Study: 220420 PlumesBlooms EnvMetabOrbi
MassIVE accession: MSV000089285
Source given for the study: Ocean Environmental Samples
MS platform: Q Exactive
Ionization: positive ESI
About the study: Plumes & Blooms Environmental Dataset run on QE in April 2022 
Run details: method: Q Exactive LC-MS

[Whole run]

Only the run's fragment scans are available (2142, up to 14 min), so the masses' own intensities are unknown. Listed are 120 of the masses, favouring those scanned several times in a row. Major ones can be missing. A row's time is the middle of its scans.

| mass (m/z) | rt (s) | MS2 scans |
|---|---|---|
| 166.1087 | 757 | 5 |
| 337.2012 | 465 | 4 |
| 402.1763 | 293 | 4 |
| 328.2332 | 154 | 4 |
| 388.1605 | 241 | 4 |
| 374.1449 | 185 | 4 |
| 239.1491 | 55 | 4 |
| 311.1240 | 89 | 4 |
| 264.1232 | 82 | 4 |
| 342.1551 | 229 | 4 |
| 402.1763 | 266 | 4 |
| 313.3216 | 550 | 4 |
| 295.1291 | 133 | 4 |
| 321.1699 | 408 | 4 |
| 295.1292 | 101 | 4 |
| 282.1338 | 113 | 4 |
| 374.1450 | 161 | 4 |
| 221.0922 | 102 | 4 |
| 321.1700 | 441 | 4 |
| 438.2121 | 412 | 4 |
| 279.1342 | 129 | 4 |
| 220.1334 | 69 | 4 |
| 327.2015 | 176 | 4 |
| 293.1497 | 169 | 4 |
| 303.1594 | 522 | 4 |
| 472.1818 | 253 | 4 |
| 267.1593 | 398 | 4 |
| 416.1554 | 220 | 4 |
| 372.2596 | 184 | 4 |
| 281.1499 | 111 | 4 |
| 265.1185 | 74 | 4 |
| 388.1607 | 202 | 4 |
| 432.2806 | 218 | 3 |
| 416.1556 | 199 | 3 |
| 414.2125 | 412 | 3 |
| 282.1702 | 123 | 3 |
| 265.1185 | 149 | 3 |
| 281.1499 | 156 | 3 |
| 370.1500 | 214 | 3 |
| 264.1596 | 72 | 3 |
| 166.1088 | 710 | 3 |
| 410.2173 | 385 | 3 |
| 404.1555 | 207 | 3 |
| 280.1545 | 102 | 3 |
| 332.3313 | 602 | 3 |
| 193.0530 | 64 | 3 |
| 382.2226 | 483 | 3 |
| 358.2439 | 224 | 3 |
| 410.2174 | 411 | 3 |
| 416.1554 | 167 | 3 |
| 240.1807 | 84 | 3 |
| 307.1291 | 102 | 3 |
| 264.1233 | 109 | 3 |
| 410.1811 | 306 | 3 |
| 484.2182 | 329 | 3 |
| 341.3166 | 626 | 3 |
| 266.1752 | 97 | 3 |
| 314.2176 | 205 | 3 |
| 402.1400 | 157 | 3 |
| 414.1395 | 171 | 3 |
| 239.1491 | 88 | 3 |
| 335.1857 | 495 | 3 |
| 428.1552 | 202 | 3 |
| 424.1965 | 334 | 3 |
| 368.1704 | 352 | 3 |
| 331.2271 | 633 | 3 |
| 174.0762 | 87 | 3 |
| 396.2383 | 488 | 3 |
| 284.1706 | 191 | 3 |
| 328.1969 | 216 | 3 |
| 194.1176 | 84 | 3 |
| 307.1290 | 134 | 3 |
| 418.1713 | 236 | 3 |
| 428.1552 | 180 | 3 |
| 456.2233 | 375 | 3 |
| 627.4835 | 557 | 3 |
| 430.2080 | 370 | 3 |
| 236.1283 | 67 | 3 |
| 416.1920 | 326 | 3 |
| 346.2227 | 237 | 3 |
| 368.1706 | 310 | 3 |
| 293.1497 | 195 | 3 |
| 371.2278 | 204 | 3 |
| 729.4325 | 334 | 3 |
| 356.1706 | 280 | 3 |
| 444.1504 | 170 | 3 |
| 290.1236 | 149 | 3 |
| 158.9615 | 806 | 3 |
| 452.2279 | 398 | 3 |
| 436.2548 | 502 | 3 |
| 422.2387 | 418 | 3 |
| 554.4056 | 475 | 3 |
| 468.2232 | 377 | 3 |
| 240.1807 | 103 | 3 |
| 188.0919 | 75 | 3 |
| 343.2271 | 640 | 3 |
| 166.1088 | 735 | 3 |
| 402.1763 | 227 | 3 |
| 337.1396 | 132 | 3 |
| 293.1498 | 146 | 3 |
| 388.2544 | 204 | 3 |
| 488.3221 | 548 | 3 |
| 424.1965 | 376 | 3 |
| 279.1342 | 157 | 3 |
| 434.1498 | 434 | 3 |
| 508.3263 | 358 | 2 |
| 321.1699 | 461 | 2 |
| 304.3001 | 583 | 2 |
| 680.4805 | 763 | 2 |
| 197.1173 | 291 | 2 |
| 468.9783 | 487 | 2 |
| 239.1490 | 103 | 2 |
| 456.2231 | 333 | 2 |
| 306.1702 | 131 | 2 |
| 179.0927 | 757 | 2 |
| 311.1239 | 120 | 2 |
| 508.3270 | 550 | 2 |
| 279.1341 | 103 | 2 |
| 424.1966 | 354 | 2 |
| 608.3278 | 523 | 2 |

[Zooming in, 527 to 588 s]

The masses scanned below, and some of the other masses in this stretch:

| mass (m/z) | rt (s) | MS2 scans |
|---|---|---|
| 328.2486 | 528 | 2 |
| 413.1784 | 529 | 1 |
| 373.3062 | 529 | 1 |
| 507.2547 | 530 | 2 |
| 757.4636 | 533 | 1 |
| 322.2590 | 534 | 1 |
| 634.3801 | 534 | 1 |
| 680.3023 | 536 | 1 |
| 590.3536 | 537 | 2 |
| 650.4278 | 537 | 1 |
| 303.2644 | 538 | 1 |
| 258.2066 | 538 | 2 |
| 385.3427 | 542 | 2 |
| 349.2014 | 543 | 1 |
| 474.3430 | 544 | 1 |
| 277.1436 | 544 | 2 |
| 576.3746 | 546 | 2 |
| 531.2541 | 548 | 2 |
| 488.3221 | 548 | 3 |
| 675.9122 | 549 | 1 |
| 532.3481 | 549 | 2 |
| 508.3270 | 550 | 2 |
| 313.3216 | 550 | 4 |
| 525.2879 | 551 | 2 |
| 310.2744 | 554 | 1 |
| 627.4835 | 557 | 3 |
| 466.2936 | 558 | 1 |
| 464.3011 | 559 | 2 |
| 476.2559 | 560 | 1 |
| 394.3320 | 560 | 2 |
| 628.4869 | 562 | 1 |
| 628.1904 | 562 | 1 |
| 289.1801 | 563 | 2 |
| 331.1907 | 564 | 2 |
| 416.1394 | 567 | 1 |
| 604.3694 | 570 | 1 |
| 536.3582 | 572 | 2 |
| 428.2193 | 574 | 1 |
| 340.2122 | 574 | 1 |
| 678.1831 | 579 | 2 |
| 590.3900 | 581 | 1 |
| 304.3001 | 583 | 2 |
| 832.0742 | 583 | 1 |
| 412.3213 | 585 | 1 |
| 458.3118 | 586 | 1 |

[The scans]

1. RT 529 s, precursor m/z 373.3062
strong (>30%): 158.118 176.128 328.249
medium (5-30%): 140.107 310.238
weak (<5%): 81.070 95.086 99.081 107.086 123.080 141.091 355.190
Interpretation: Best ion formula, uncertain: C20H41N2O4+. Confidence 0.71.
Annotated peaks:
  81.070 C6H9+
  95.086 C7H11+
  123.080 C8H11O+
  140.107 C8H14NO+
  141.091 C8H13O2+
  158.118 C8H16NO2+
  176.128 C8H18NO3+
  310.238 C18H32NO3+
  328.249 C18H34NO4+

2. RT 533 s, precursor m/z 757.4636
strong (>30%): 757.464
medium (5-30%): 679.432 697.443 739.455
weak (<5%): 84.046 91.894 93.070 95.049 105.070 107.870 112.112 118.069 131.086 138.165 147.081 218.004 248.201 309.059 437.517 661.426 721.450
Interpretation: C42H65N2O10+; most likely C42H64N2O10 as [M+H]+. No structure assigned. Confidence 0.71.
Chance of each structure for C42H64N2O10 [M+H]+:
  CNCCNCC1(O)C2OC(=O)C=C2C2C(CC3(O)C2(C)CCC2C3(O)CC3CC(C(C)C4CCCC4)CCC4C(O)CCC2(C=O)C34OC(C)=O)C1O (in silico) (0.05)
  CNCCNCC1(O)C2OC(=O)C=C2C2C(CC3(OC(C)=O)C2(C)CCC2C3(O)CC3CC(C(C)C4CCCC4)CCC4C(O)CCC2(C=O)C34O)C1O (in silico) (0.03)
  CNCCNCC1(O)C2OC(=O)C=C2C2C(CC3(O)C2(C)CCC2C3(O)CC3CC(C(C)C4CCCC4)CCC4C(OC(C)=O)CCC2(C=O)C34O)C1O (in silico) (0.03)
  not listed (0.89)
Annotated peaks:
  93.070 C7H9+
  95.049 C6H7O+
  105.070 C8H9+
  112.112 C7H14N+
  131.086 C10H11+
  147.081 C10H11O+
  248.201 C16H26NO+
  679.432 C40H59N2O7+
  697.443 C40H61N2O8+
  739.455 C42H63N2O9+
  757.464 C42H65N2O10+ (precursor)

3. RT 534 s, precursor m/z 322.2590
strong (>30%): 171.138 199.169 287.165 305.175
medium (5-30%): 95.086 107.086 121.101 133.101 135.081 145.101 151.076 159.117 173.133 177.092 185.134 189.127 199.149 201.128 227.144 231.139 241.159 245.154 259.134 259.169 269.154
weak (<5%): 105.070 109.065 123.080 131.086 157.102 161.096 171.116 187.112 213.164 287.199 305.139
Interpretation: C16H36NO5+; most likely C16H32O5 as [M+NH4]+. No structure assigned. Much of the strong signal is not assigned to this ion.

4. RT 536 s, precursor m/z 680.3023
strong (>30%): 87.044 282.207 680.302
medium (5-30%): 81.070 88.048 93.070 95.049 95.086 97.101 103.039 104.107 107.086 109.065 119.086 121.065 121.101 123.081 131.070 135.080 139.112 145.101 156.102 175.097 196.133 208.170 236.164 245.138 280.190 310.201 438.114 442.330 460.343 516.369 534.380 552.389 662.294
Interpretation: Low-mass fragments fit 156.102 C8H14NO2+, 145.101 C11H13+, 139.112 C9H15O+, 135.080 C9H11O+, 131.070 C6H11O3+, 123.081 C8H11O+, 121.101 C9H13+, 121.065 C8H9O+, 119.086 C9H11+, 109.065 C7H9O+, 107.086 C8H11+, 104.107 C5H14NO+, 103.039 C4H7O3+, 97.101 C7H13+, 95.086 C7H11+, 95.049 C6H7O+, 93.070 C7H9+, 87.044 C4H7O2+, 81.070 C6H9+. No formula scored well. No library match.

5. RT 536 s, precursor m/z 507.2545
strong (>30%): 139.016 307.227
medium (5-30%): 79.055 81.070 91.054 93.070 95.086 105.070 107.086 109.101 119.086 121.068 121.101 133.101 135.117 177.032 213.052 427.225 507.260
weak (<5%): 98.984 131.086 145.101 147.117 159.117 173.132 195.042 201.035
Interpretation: Low-mass fragments fit 135.117 C10H15+, 133.101 C10H13+, 121.101 C9H13+, 119.086 C9H11+, 109.101 C8H13+, 107.086 C8H11+, 105.070 C8H9+, 95.086 C7H11+, 93.070 C7H9+, 91.054 C7H7+, 81.070 C6H9+, 79.055 C6H7+. No formula scored well. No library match.

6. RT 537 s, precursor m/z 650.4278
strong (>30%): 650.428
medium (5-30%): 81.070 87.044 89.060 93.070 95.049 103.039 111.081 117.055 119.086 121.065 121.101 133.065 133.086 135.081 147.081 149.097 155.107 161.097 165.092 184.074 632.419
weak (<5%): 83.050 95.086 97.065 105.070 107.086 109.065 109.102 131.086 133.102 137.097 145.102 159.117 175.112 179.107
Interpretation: Neutral losses: H2O to 632.419. Formula candidates: C36H60NO9+ 0.83. Under C36H60NO9+: fragment formulas: 179.107 C11H15O2+, 175.112 C12H15O+, 165.092 C10H13O2+, 161.097 C11H13O+, 159.117 C12H15+, 155.107 C9H15O2+, 149.097 C10H13O+, 147.081 C10H11O+, 145.102 C11H13+, 137.097 C9H13O+, 135.081 C9H11O+, 133.102 C10H13+, 133.065 C9H9O+, 131.086 C10H11+, 121.101 C9H13+, 121.065 C8H9O+, 119.086 C9H11+, 117.055 C5H9O3+, 111.081 C7H11O+, 109.102 C8H13+, 109.065 C7H9O+, 107.086 C8H11+, 105.070 C8H9+, 103.039 C4H7O3+, 97.065 C6H9O+, 95.086 C7H11+, 95.049 C6H7O+, 93.070 C7H9+, 87.044 C4H7O2+, 83.050 C5H7O+, 81.070 C6H9+. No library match.

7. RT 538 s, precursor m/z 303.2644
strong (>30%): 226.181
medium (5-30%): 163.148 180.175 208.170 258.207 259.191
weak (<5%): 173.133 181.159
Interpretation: Best ion formula, uncertain: C16H35N2O3+. Confidence 0.60.
Annotated peaks:
  163.148 C12H19+
  208.170 C13H22NO+
  226.181 C13H24NO2+
  258.207 C14H28NO3+

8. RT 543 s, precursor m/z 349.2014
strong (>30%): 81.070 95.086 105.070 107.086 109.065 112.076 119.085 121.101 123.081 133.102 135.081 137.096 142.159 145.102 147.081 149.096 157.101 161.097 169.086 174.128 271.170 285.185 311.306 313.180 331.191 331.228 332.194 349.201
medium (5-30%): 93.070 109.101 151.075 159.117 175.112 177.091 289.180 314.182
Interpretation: C20H29O5+; most likely C20H28O5 as [M+H]+. No structure assigned. Confidence 0.90.
Annotated peaks:
  81.070 C6H9+
  93.070 C7H9+
  95.086 C7H11+
  105.070 C8H9+
  107.086 C8H11+
  109.065 C7H9O+
  109.101 C8H13+
  119.085 C9H11+
  121.101 C9H13+
  123.081 C8H11O+
  133.102 C10H13+
  135.081 C9H11O+
  137.096 C9H13O+
  145.102 C11H13+
  147.081 C10H11O+
  149.096 C10H13O+
  151.075 C9H11O2+
  157.101 C12H13+
  159.117 C12H15+
  161.097 C11H13O+
  169.086 C9H13O3+
  175.112 C12H15O+
  177.091 C11H13O2+
  271.170 C18H23O2+
  285.185 C19H25O2+
  289.180 C18H25O3+
  313.180 C20H25O3+
  331.191 C20H27O4+
  349.201 C20H29O5+ (precursor)

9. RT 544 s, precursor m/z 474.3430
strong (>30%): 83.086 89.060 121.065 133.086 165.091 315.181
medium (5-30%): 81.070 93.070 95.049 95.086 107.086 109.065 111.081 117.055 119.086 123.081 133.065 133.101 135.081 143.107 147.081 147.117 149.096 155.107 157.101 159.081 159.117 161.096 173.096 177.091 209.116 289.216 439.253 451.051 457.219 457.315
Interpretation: Best ion formula, uncertain: C25H48NO7+. Confidence 0.57.
Annotated peaks:
  81.070 C6H9+
  83.086 C6H11+
  93.070 C7H9+
  95.049 C6H7O+
  95.086 C7H11+
  107.086 C8H11+
  109.065 C7H9O+
  111.081 C7H11O+
  117.055 C5H9O3+
  119.086 C9H11+
  121.065 C8H9O+
  123.081 C8H11O+
  133.065 C9H9O+
  133.101 C10H13+
  135.081 C9H11O+
  143.107 C8H15O2+
  147.081 C10H11O+
  147.117 C11H15+
  149.096 C10H13O+
  155.107 C9H15O2+
  157.101 C12H13+
  159.081 C11H11O+
  159.117 C12H15+
  161.096 C11H13O+
  165.091 C10H13O2+
  173.096 C12H13O+
  177.091 C11H13O2+
  315.181 C16H27O6+

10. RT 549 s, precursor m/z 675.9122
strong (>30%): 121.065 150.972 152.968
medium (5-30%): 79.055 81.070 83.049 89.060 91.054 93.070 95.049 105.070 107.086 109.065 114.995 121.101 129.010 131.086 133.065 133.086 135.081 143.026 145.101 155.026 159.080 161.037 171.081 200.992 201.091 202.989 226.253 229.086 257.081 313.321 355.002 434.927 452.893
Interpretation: Low-mass fragments fit 145.101 C11H13+, 135.081 C9H11O+, 133.086 C6H13O3+, 131.086 C10H11+, 121.101 C9H13+, 121.065 C8H9O+, 109.065 C7H9O+, 107.086 C8H11+, 105.070 C8H9+, 95.049 C6H7O+, 93.070 C7H9+, 91.054 C7H7+, 89.060 C4H9O2+, 83.049 C5H7O+, 81.070 C6H9+, 79.055 C6H7+. No formula scored well. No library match.

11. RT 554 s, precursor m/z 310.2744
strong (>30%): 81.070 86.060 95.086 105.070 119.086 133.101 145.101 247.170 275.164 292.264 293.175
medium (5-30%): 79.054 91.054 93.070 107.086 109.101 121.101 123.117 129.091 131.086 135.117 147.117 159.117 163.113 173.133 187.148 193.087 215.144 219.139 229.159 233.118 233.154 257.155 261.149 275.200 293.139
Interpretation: Best ion formula, uncertain: C19H36NO2+. Confidence 0.82.
Annotated peaks:
  79.054 C6H7+
  81.070 C6H9+
  91.054 C7H7+
  93.070 C7H9+
  95.086 C7H11+
  105.070 C8H9+
  107.086 C8H11+
  109.101 C8H13+
  119.086 C9H11+
  121.101 C9H13+
  123.117 C9H15+
  129.091 C7H13O2+
  131.086 C10H11+
  133.101 C10H13+
  135.117 C10H15+
  145.101 C11H13+
  147.117 C11H15+
  159.117 C12H15+
  163.113 C11H15O+
  292.264 C19H34NO+

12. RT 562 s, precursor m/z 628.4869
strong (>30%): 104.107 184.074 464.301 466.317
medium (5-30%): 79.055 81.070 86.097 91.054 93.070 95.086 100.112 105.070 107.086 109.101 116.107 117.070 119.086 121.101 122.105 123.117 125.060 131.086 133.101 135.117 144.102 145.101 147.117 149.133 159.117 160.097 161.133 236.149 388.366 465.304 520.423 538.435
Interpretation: Low-mass fragments fit 161.133 C12H17+, 160.097 C7H14NO3+, 159.117 C12H15+, 149.133 C11H17+, 147.117 C11H15+, 145.101 C11H13+, 144.102 C7H14NO2+, 135.117 C10H15+, 133.101 C10H13+, 131.086 C10H11+, 125.060 C7H9O2+, 123.117 C9H15+, 121.101 C9H13+, 119.086 C9H11+, 117.070 C9H9+, 116.107 C6H14NO+, 109.101 C8H13+, 107.086 C8H11+, 105.070 C8H9+, 104.107 C5H14NO+, 100.112 C6H14N+, 95.086 C7H11+, 93.070 C7H9+, 91.054 C7H7+, 86.097 C5H12N+, 81.070 C6H9+, 79.055 C6H7+. No formula scored well. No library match.

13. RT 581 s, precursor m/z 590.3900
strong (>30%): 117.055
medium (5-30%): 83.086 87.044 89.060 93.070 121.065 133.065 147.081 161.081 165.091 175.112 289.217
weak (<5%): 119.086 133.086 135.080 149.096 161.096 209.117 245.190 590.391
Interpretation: Best ion formula, uncertain: C30H56NO10+. Confidence 0.56.
Annotated peaks:
  83.086 C6H11+
  87.044 C4H7O2+
  89.060 C4H9O2+
  93.070 C7H9+
  117.055 C5H9O3+
  121.065 C8H9O+
  133.065 C9H9O+
  147.081 C10H11O+
  161.081 C7H13O4+
  161.096 C11H13O+
  165.091 C10H13O2+
  175.112 C12H15O+
  209.117 C12H17O3+
  245.190 C17H25O+
  289.217 C19H29O2+
  590.391 C30H56NO10+ (precursor)

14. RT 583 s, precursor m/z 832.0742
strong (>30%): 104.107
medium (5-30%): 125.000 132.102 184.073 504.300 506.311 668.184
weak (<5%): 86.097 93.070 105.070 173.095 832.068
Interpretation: Low-mass fragments fit 132.102 C6H14NO2+, 104.107 C5H14NO+. No formula scored well. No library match.

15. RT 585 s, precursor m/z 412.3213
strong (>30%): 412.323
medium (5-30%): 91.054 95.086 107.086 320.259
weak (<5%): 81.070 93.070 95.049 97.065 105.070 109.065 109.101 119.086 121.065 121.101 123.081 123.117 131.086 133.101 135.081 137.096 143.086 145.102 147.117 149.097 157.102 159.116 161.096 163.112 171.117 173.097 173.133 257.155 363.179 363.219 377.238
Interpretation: Best ion formula, uncertain: C27H42NO2+. Confidence 0.82.
Annotated peaks:
  81.070 C6H9+
  91.054 C7H7+
  93.070 C7H9+
  95.049 C6H7O+
  95.086 C7H11+
  97.065 C6H9O+
  105.070 C8H9+
  107.086 C8H11+
  109.065 C7H9O+
  109.101 C8H13+
  119.086 C9H11+
  121.065 C8H9O+
  121.101 C9H13+
  123.081 C8H11O+
  123.117 C9H15+
  131.086 C10H11+
  133.101 C10H13+
  135.081 C9H11O+
  137.096 C9H13O+
  143.086 C11H11+
  145.102 C11H13+
  147.117 C11H15+
  149.097 C10H13O+
  157.102 C12H13+
  159.116 C12H15+
  161.096 C11H13O+
  163.112 C11H15O+
  171.117 C13H15+
  173.097 C12H13O+
  173.133 C13H17+
  320.259 C20H34NO2+
  412.323 C27H42NO2+ (precursor)

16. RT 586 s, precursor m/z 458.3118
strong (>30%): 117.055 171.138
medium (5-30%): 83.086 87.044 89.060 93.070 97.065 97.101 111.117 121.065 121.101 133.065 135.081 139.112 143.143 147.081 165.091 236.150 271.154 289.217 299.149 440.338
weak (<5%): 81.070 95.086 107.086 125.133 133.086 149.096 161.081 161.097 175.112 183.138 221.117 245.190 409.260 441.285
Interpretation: C24H44NO7+; most likely C24H40O7 as [M+NH4]+. No structure assigned. Confidence 0.96.
Annotated peaks:
  83.086 C6H11+
  87.044 C4H7O2+
  93.070 C7H9+
  95.086 C7H11+
  97.065 C6H9O+
  97.101 C7H13+
  111.117 C8H15+
  117.055 C5H9O3+
  121.065 C8H9O+
  121.101 C9H13+
  125.133 C9H17+
  133.065 C9H9O+
  135.081 C9H11O+
  139.112 C9H15O+
  143.143 C9H19O+
  147.081 C10H11O+
  161.097 C11H13O+
  165.091 C10H13O2+
  171.138 C10H19O2+
  183.138 C11H19O2+
  236.150 C10H22NO5+
  271.154 C14H23O5+
  299.149 C15H23O6+

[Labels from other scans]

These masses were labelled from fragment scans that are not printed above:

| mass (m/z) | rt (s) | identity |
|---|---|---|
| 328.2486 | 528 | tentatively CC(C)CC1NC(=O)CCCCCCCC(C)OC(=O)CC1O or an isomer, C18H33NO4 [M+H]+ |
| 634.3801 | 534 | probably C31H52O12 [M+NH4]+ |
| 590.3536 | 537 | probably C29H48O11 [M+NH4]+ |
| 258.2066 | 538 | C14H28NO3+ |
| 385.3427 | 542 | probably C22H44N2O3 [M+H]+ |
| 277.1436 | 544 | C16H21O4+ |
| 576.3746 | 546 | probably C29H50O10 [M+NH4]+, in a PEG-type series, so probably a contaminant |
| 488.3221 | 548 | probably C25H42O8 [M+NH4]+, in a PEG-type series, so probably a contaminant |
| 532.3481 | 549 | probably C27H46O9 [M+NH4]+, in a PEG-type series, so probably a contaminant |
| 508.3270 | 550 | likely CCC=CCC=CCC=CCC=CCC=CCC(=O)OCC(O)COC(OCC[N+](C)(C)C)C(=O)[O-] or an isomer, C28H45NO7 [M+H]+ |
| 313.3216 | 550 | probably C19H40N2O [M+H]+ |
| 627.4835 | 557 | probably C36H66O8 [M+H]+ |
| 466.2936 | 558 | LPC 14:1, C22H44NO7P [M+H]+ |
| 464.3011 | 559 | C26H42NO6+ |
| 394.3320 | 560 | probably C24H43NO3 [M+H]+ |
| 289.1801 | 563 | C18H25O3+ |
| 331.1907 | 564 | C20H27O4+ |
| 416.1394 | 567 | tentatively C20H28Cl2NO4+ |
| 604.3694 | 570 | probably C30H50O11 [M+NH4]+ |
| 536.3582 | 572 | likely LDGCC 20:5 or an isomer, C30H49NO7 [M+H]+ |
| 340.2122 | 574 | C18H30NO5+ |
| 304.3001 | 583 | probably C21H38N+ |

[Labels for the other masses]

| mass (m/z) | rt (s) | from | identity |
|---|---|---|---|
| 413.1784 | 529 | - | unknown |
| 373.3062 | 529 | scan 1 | tentatively C20H41N2O4+ |
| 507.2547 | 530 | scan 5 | unknown |
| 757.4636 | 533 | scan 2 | probably C42H64N2O10 [M+H]+ |
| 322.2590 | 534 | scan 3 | probably C16H32O5 [M+NH4]+ (the spectrum may be mixed) |
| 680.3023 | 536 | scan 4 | unknown |
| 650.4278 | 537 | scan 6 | unknown |
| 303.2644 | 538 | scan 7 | tentatively C16H35N2O3+ |
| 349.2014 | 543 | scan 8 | probably C20H28O5 [M+H]+ |
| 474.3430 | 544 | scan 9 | tentatively C25H48NO7+ |
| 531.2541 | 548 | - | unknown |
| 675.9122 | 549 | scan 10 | unknown |
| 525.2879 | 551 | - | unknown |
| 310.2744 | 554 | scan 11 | tentatively C19H36NO2+ |
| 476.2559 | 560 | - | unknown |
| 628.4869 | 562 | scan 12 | unknown |
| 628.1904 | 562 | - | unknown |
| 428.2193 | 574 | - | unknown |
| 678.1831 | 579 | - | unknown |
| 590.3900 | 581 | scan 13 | tentatively C30H56NO10+, in a PEG-type series, so probably a contaminant |
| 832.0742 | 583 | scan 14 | unknown |
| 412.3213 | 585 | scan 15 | tentatively C27H42NO2+ |
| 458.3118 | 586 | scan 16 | probably C24H40O7 [M+NH4]+, in a PEG-type series, so probably a contaminant |